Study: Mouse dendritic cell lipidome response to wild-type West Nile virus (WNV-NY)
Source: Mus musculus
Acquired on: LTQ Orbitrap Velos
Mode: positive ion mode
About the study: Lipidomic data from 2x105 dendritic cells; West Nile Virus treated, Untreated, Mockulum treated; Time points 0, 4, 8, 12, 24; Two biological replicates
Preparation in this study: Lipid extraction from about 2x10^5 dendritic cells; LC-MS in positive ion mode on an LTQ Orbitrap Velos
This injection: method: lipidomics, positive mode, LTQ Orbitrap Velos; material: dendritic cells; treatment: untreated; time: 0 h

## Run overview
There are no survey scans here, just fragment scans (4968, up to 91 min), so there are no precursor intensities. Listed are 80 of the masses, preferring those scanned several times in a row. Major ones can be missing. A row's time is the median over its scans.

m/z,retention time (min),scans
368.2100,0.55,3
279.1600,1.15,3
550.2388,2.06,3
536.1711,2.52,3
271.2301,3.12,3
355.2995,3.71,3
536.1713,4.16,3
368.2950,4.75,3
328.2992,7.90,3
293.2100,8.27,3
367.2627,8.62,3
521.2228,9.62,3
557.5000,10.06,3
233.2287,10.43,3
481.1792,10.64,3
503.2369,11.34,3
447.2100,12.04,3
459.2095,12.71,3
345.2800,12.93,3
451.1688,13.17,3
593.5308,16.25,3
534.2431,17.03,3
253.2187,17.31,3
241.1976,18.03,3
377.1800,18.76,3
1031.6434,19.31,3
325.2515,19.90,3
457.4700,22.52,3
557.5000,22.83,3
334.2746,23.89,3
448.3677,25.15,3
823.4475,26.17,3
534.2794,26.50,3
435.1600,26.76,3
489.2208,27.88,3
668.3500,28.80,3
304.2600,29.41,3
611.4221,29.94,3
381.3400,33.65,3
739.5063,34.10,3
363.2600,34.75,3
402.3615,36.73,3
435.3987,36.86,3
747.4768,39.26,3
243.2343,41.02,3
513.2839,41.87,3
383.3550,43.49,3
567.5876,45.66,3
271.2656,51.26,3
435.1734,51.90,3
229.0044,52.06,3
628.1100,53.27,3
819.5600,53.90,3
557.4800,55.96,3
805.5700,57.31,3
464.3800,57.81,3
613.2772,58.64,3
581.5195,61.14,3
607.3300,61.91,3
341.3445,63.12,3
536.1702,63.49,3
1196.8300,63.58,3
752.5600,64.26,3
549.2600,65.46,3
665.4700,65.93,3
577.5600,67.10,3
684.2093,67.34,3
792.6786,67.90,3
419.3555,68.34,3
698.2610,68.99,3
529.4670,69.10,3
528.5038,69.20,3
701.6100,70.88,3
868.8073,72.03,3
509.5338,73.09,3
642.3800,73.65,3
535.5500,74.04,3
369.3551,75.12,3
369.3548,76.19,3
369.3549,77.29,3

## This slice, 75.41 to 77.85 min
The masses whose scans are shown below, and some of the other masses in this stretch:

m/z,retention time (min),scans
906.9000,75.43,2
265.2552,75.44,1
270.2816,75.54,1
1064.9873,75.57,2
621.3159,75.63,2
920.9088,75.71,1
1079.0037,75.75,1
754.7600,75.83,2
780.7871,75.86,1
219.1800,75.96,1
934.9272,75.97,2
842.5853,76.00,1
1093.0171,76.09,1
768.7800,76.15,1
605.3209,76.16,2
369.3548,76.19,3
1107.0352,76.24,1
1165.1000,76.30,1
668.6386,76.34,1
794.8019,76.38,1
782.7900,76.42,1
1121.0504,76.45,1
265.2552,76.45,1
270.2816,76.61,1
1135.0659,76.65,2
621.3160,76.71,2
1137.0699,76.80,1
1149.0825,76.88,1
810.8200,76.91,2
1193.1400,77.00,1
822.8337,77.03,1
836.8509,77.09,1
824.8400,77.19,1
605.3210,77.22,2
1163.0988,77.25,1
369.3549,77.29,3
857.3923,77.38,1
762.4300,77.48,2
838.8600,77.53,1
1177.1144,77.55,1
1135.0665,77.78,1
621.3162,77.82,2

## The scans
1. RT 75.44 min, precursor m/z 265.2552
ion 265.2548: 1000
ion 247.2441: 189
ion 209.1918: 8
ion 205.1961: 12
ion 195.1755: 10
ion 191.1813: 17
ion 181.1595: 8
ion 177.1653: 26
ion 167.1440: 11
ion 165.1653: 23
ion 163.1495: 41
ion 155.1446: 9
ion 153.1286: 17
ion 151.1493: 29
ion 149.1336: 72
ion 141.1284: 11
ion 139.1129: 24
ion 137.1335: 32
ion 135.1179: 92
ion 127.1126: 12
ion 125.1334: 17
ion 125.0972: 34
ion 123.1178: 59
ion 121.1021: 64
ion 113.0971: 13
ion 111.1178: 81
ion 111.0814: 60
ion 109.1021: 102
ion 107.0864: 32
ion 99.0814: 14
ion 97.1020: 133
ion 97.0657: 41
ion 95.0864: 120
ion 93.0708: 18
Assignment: Composition C18H33O+; not identified further.
Peaks:
265.2548 = C18H33O+ (precursor)
247.2441 = C18H31+
209.1918 = C14H25O+
205.1961 = C15H25+
195.1755 = C13H23O+
191.1813 = C14H23+
181.1595 = C12H21O+
177.1653 = C13H21+
167.1440 = C11H19O+
165.1653 = C12H21+
163.1495 = C12H19+
155.1446 = C10H19O+
153.1286 = C10H17O+
151.1493 = C11H19+
149.1336 = C11H17+
141.1284 = C9H17O+
139.1129 = C9H15O+
137.1335 = C10H17+
135.1179 = C10H15+
127.1126 = C8H15O+
125.1334 = C9H17+
125.0972 = C8H13O+
123.1178 = C9H15+
121.1021 = C9H13+
113.0971 = C7H13O+
111.1178 = C8H15+
111.0814 = C7H11O+
109.1021 = C8H13+
107.0864 = C8H11+
99.0814 = C6H11O+
97.1020 = C7H13+
97.0657 = C6H9O+
95.0864 = C7H11+
93.0708 = C7H9+

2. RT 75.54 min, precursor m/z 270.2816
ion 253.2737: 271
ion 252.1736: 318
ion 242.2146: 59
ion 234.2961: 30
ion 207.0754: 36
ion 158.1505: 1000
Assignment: Ion formula probably C17H36NO+. A better scan would help confirm this. Much of the strong signal is not assigned to this ion.

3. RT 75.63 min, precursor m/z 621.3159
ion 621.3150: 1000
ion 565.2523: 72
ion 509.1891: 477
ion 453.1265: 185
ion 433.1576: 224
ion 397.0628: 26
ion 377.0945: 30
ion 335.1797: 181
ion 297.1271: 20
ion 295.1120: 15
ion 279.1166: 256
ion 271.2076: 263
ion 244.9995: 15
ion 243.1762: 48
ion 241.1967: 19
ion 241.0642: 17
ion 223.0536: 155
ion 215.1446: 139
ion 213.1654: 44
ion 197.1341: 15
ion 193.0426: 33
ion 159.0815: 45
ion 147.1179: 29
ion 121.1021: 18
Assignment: C33H51O7P2+; most likely C33H50O7P2 as [M+H]+. No structure assigned.
Peaks:
621.3150 = C33H51O7P2+ (precursor)
565.2523 = C29H43O7P2+
509.1891 = C25H35O7P2+
453.1265 = C21H27O7P2+
433.1576 = C19H31O7P2+
397.0628 = C17H19O7P2+
377.0945 = C15H23O7P2+
335.1797 = C19H28O3P+
297.1271 = C15H22O4P+
279.1166 = C15H20O3P+
271.2076 = C19H27O+
243.1762 = C17H23O+
223.0536 = C11H12O3P+
215.1446 = C15H19O+
213.1654 = C16H21+
159.0815 = C11H11O+
147.1179 = C11H15+

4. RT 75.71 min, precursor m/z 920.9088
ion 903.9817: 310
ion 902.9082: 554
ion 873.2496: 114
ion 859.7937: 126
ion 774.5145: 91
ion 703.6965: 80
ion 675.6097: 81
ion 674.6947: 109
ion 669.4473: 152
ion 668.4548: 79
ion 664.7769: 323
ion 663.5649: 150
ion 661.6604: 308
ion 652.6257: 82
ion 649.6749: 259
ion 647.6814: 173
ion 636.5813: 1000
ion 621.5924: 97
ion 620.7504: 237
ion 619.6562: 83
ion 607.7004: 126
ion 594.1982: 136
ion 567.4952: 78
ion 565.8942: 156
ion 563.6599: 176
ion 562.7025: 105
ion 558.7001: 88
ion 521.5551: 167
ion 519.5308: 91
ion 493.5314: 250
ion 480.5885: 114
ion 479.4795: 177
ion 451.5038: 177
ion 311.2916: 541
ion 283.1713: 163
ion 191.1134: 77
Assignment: Ion formula probably C59H118NO5+.

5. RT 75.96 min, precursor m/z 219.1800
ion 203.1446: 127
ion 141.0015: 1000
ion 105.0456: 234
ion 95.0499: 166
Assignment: No confident formula. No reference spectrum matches.

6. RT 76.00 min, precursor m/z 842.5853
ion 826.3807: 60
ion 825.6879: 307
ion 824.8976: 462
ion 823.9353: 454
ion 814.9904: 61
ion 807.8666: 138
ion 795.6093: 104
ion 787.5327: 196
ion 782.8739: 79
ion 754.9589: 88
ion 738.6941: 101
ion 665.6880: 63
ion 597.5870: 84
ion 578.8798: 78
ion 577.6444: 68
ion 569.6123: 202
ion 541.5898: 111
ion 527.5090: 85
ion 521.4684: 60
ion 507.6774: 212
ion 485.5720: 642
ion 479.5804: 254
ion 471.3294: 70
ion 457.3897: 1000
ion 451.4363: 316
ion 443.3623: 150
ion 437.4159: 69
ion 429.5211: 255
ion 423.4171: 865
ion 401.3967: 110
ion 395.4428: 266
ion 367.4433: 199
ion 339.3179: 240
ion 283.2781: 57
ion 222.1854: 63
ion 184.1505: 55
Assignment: Ion formula probably C50H76N5O6+. Another ion of the same compound would help confirm this.

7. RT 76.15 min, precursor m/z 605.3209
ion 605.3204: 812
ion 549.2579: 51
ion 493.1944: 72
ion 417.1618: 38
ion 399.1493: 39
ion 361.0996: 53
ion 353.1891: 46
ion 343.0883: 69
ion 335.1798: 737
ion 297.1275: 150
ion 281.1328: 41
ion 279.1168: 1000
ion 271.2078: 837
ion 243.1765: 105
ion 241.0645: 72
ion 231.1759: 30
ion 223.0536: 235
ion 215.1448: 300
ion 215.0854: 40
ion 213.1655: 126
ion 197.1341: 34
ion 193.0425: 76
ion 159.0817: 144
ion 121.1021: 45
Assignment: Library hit: Bis (2,4-di-tert-butylphenyl) pentaerythritol diphosphite; C33H50O6P2; [M+H]+; CC(C)(C)c1ccc(OP2OCC3(CO2)COP(Oc2ccc(C(C)(C)C)cc2C(C)(C)C)OC3)c(C(C)(C)C)c1.
Peaks:
605.3204 = C33H51O6P2+ (precursor)
335.1798 = C19H28O3P+
279.1168 = C15H20O3P+
271.2078 = C19H27O+
243.1765 = C17H23O+
223.0536 = C11H12O3P+
215.1448 = C15H19O+
213.1655 = C16H21+
159.0817 = C11H11O+

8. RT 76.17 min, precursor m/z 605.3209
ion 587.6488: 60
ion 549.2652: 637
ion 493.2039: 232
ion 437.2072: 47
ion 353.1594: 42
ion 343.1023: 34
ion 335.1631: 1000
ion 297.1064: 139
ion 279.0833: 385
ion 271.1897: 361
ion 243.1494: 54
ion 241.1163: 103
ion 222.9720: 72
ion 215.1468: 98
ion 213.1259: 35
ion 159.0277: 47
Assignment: Composition C33H51O6P2+; not identified further. A better scan would help confirm this.

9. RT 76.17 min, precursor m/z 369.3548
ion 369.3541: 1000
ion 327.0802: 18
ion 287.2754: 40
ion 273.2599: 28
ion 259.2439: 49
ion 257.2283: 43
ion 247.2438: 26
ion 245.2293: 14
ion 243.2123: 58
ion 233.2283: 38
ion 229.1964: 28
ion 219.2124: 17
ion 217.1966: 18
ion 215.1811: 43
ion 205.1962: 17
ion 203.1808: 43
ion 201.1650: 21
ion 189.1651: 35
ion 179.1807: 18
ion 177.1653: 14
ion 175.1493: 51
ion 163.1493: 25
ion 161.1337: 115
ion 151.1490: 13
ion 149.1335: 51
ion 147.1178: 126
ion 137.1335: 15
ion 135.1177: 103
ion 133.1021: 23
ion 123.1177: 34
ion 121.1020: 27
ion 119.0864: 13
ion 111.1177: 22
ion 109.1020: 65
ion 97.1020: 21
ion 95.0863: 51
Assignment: Composition C27H45+; not identified further.
Peaks:
369.3541 = C27H45+ (precursor)
287.2754 = C21H35+
273.2599 = C20H33+
259.2439 = C19H31+
257.2283 = C19H29+
247.2438 = C18H31+
245.2293 = C18H29+
243.2123 = C18H27+
233.2283 = C17H29+
229.1964 = C17H25+
219.2124 = C16H27+
217.1966 = C16H25+
215.1811 = C16H23+
205.1962 = C15H25+
203.1808 = C15H23+
201.1650 = C15H21+
189.1651 = C14H21+
179.1807 = C13H23+
177.1653 = C13H21+
175.1493 = C13H19+
163.1493 = C12H19+
161.1337 = C12H17+
151.1490 = C11H19+
149.1335 = C11H17+
147.1178 = C11H15+
137.1335 = C10H17+
135.1177 = C10H15+
133.1021 = C10H13+
123.1177 = C9H15+
121.1020 = C9H13+
119.0864 = C9H11+
111.1177 = C8H15+
109.1020 = C8H13+
97.1020 = C7H13+
95.0863 = C7H11+

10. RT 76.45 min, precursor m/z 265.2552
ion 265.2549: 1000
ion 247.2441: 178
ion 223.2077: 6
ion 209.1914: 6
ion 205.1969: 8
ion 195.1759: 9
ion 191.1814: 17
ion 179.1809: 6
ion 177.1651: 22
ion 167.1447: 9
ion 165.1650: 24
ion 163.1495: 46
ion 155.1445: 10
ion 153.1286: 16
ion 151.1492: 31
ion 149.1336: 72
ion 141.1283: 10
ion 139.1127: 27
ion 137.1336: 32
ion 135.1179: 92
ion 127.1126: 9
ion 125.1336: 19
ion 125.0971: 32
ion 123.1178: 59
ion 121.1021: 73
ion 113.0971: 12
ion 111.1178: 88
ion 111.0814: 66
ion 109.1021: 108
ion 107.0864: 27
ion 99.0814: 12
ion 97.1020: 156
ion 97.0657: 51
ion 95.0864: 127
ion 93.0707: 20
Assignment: Composition C18H33O+; not identified further.
Peaks:
265.2549 = C18H33O+ (precursor)
247.2441 = C18H31+
205.1969 = C15H25+
195.1759 = C13H23O+
191.1814 = C14H23+
177.1651 = C13H21+
167.1447 = C11H19O+
165.1650 = C12H21+
163.1495 = C12H19+
155.1445 = C10H19O+
153.1286 = C10H17O+
151.1492 = C11H19+
149.1336 = C11H17+
141.1283 = C9H17O+
139.1127 = C9H15O+
137.1336 = C10H17+
135.1179 = C10H15+
127.1126 = C8H15O+
125.1336 = C9H17+
125.0971 = C8H13O+
123.1178 = C9H15+
121.1021 = C9H13+
113.0971 = C7H13O+
111.1178 = C8H15+
111.0814 = C7H11O+
109.1021 = C8H13+
107.0864 = C8H11+
99.0814 = C6H11O+
97.1020 = C7H13+
97.0657 = C6H9O+
95.0864 = C7H11+
93.0707 = C7H9+

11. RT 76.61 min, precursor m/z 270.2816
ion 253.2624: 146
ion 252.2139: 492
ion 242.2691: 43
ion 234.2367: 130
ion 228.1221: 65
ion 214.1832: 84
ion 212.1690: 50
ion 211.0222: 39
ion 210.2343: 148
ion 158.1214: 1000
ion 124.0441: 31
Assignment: Ion formula probably C17H36NO+. Much of the strong signal is not assigned to this ion.

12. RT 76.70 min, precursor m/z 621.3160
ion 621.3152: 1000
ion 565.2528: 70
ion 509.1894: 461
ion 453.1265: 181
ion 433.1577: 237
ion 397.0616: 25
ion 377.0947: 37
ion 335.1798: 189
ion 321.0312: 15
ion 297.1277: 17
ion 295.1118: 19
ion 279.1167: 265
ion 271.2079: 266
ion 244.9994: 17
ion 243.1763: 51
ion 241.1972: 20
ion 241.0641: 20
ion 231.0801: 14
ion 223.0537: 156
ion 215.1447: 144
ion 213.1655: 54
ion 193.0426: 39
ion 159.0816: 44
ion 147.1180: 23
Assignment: C33H51O7P2+; most likely C33H50O7P2 as [M+H]+. No structure assigned. Likely class: Benzene and substituted derivatives.
Peaks:
621.3152 = C33H51O7P2+ (precursor)
565.2528 = C29H43O7P2+
509.1894 = C25H35O7P2+
453.1265 = C21H27O7P2+
433.1577 = C19H31O7P2+
377.0947 = C15H23O7P2+
335.1798 = C19H28O3P+
295.1118 = C15H20O4P+
279.1167 = C15H20O3P+
271.2079 = C19H27O+
243.1763 = C17H23O+
241.1972 = C18H25+
241.0641 = C11H14O4P+
223.0537 = C11H12O3P+
215.1447 = C15H19O+
213.1655 = C16H21+
159.0816 = C11H11O+
147.1180 = C11H15+

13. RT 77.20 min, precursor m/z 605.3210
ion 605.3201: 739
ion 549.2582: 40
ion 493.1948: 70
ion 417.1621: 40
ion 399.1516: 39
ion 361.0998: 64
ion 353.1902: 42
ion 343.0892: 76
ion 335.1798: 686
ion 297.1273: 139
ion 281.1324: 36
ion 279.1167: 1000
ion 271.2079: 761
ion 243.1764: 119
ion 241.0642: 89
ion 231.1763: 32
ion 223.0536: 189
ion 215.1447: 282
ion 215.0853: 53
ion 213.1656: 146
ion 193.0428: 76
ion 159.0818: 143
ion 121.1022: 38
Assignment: Putatively Bis (2,4-di-tert-butylphenyl) pentaerythritol diphosphite (C33H50O6P2, [M+H]+): CC(C)(C)c1ccc(OP2OCC3(CO2)COP(Oc2ccc(C(C)(C)C)cc2C(C)(C)C)OC3)c(C(C)(C)C)c1.
Peaks:
605.3201 = C33H51O6P2+ (precursor)
335.1798 = C19H28O3P+
279.1167 = C15H20O3P+
271.2079 = C19H27O+
243.1764 = C17H23O+
223.0536 = C11H12O3P+
215.1447 = C15H19O+
213.1656 = C16H21+
159.0818 = C11H11O+

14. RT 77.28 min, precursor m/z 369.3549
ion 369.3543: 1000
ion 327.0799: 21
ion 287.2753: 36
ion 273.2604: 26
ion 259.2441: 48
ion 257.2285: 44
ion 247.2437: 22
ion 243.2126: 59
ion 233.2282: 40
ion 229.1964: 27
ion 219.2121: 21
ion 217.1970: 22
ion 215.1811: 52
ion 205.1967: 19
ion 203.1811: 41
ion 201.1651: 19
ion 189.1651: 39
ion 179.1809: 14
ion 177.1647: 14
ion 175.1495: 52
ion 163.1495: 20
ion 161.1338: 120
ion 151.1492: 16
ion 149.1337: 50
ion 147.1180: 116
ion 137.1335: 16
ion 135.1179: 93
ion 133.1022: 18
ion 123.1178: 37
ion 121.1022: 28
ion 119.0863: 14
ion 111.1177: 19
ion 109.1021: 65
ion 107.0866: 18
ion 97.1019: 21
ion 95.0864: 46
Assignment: Composition C27H45+; not identified further.
Peaks:
369.3543 = C27H45+ (precursor)
287.2753 = C21H35+
273.2604 = C20H33+
259.2441 = C19H31+
257.2285 = C19H29+
247.2437 = C18H31+
243.2126 = C18H27+
233.2282 = C17H29+
229.1964 = C17H25+
219.2121 = C16H27+
217.1970 = C16H25+
215.1811 = C16H23+
205.1967 = C15H25+
203.1811 = C15H23+
201.1651 = C15H21+
189.1651 = C14H21+
179.1809 = C13H23+
177.1647 = C13H21+
175.1495 = C13H19+
163.1495 = C12H19+
161.1338 = C12H17+
151.1492 = C11H19+
149.1337 = C11H17+
147.1180 = C11H15+
137.1335 = C10H17+
135.1179 = C10H15+
133.1022 = C10H13+
123.1178 = C9H15+
121.1022 = C9H13+
119.0863 = C9H11+
111.1177 = C8H15+
109.1021 = C8H13+
107.0866 = C8H11+
97.1019 = C7H13+
95.0864 = C7H11+

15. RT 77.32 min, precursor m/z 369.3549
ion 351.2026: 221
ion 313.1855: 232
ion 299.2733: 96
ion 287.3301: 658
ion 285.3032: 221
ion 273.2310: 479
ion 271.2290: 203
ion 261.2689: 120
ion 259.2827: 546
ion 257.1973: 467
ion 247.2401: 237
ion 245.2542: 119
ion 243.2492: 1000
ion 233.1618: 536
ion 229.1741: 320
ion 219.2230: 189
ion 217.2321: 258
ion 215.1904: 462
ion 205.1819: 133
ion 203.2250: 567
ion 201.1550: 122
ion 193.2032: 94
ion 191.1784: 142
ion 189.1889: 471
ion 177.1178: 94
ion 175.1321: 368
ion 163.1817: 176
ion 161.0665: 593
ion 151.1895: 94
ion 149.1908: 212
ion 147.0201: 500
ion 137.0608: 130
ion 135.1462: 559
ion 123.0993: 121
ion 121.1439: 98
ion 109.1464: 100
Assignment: Composition C27H45+; not identified further. A better scan would help confirm this. Much of the strong signal is not assigned to this ion.

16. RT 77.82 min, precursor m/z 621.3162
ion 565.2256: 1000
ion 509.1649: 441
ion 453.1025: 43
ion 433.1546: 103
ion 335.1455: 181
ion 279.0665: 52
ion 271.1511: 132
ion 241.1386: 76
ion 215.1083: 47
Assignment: Composition C33H51O7P2+; not identified further. A better scan would help confirm this. Much of the strong signal is not assigned to this ion.

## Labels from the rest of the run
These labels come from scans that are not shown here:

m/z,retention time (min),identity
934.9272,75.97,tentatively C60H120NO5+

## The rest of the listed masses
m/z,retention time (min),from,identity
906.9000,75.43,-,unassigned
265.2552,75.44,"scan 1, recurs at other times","C18H33O+ (perhaps background, or a peak's tail)"
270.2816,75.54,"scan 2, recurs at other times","tentatively C17H36NO+ (the spectrum may be mixed) (perhaps background, or a peak's tail)"
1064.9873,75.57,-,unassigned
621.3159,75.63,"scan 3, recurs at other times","probably C33H50O7P2 [M+H]+ (perhaps background, or a peak's tail)"
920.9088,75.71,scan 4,tentatively C59H118NO5+
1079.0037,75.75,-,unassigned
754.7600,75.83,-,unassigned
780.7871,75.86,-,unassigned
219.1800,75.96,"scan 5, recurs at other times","unassigned (perhaps background, or a peak's tail)"
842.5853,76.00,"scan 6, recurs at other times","tentatively C50H76N5O6+ (perhaps background, or a peak's tail)"
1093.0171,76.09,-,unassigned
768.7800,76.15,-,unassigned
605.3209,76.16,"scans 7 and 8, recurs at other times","putatively Bis (2,4-di-tert-butylphenyl) pentaerythritol diphosphite, C33H50O6P2 [M+H]+, usually a lab contaminant (perhaps background, or a peak's tail)"
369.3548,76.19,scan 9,C27H45+
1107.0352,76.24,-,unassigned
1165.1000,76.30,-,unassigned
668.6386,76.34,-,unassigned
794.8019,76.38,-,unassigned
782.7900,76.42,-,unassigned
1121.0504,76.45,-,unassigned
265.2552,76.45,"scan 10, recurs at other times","C18H33O+ (perhaps background, or a peak's tail)"
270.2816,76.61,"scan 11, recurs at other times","tentatively C17H36NO+ (the spectrum may be mixed) (perhaps background, or a peak's tail)"
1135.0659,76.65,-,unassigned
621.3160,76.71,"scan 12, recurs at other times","probably C33H50O7P2 [M+H]+ (perhaps background, or a peak's tail)"
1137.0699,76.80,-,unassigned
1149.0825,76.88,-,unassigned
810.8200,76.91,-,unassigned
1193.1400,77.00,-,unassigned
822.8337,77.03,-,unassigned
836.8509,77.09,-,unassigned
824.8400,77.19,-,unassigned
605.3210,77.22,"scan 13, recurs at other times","putatively Bis (2,4-di-tert-butylphenyl) pentaerythritol diphosphite, C33H50O6P2 [M+H]+, usually a lab contaminant (perhaps background, or a peak's tail)"
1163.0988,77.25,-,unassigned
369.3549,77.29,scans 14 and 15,C27H45+
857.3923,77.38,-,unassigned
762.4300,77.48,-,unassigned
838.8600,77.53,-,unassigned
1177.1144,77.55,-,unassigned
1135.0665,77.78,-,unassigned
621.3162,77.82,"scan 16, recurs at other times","probably C33H51O7P2+ (the spectrum may be mixed) (perhaps background, or a peak's tail)"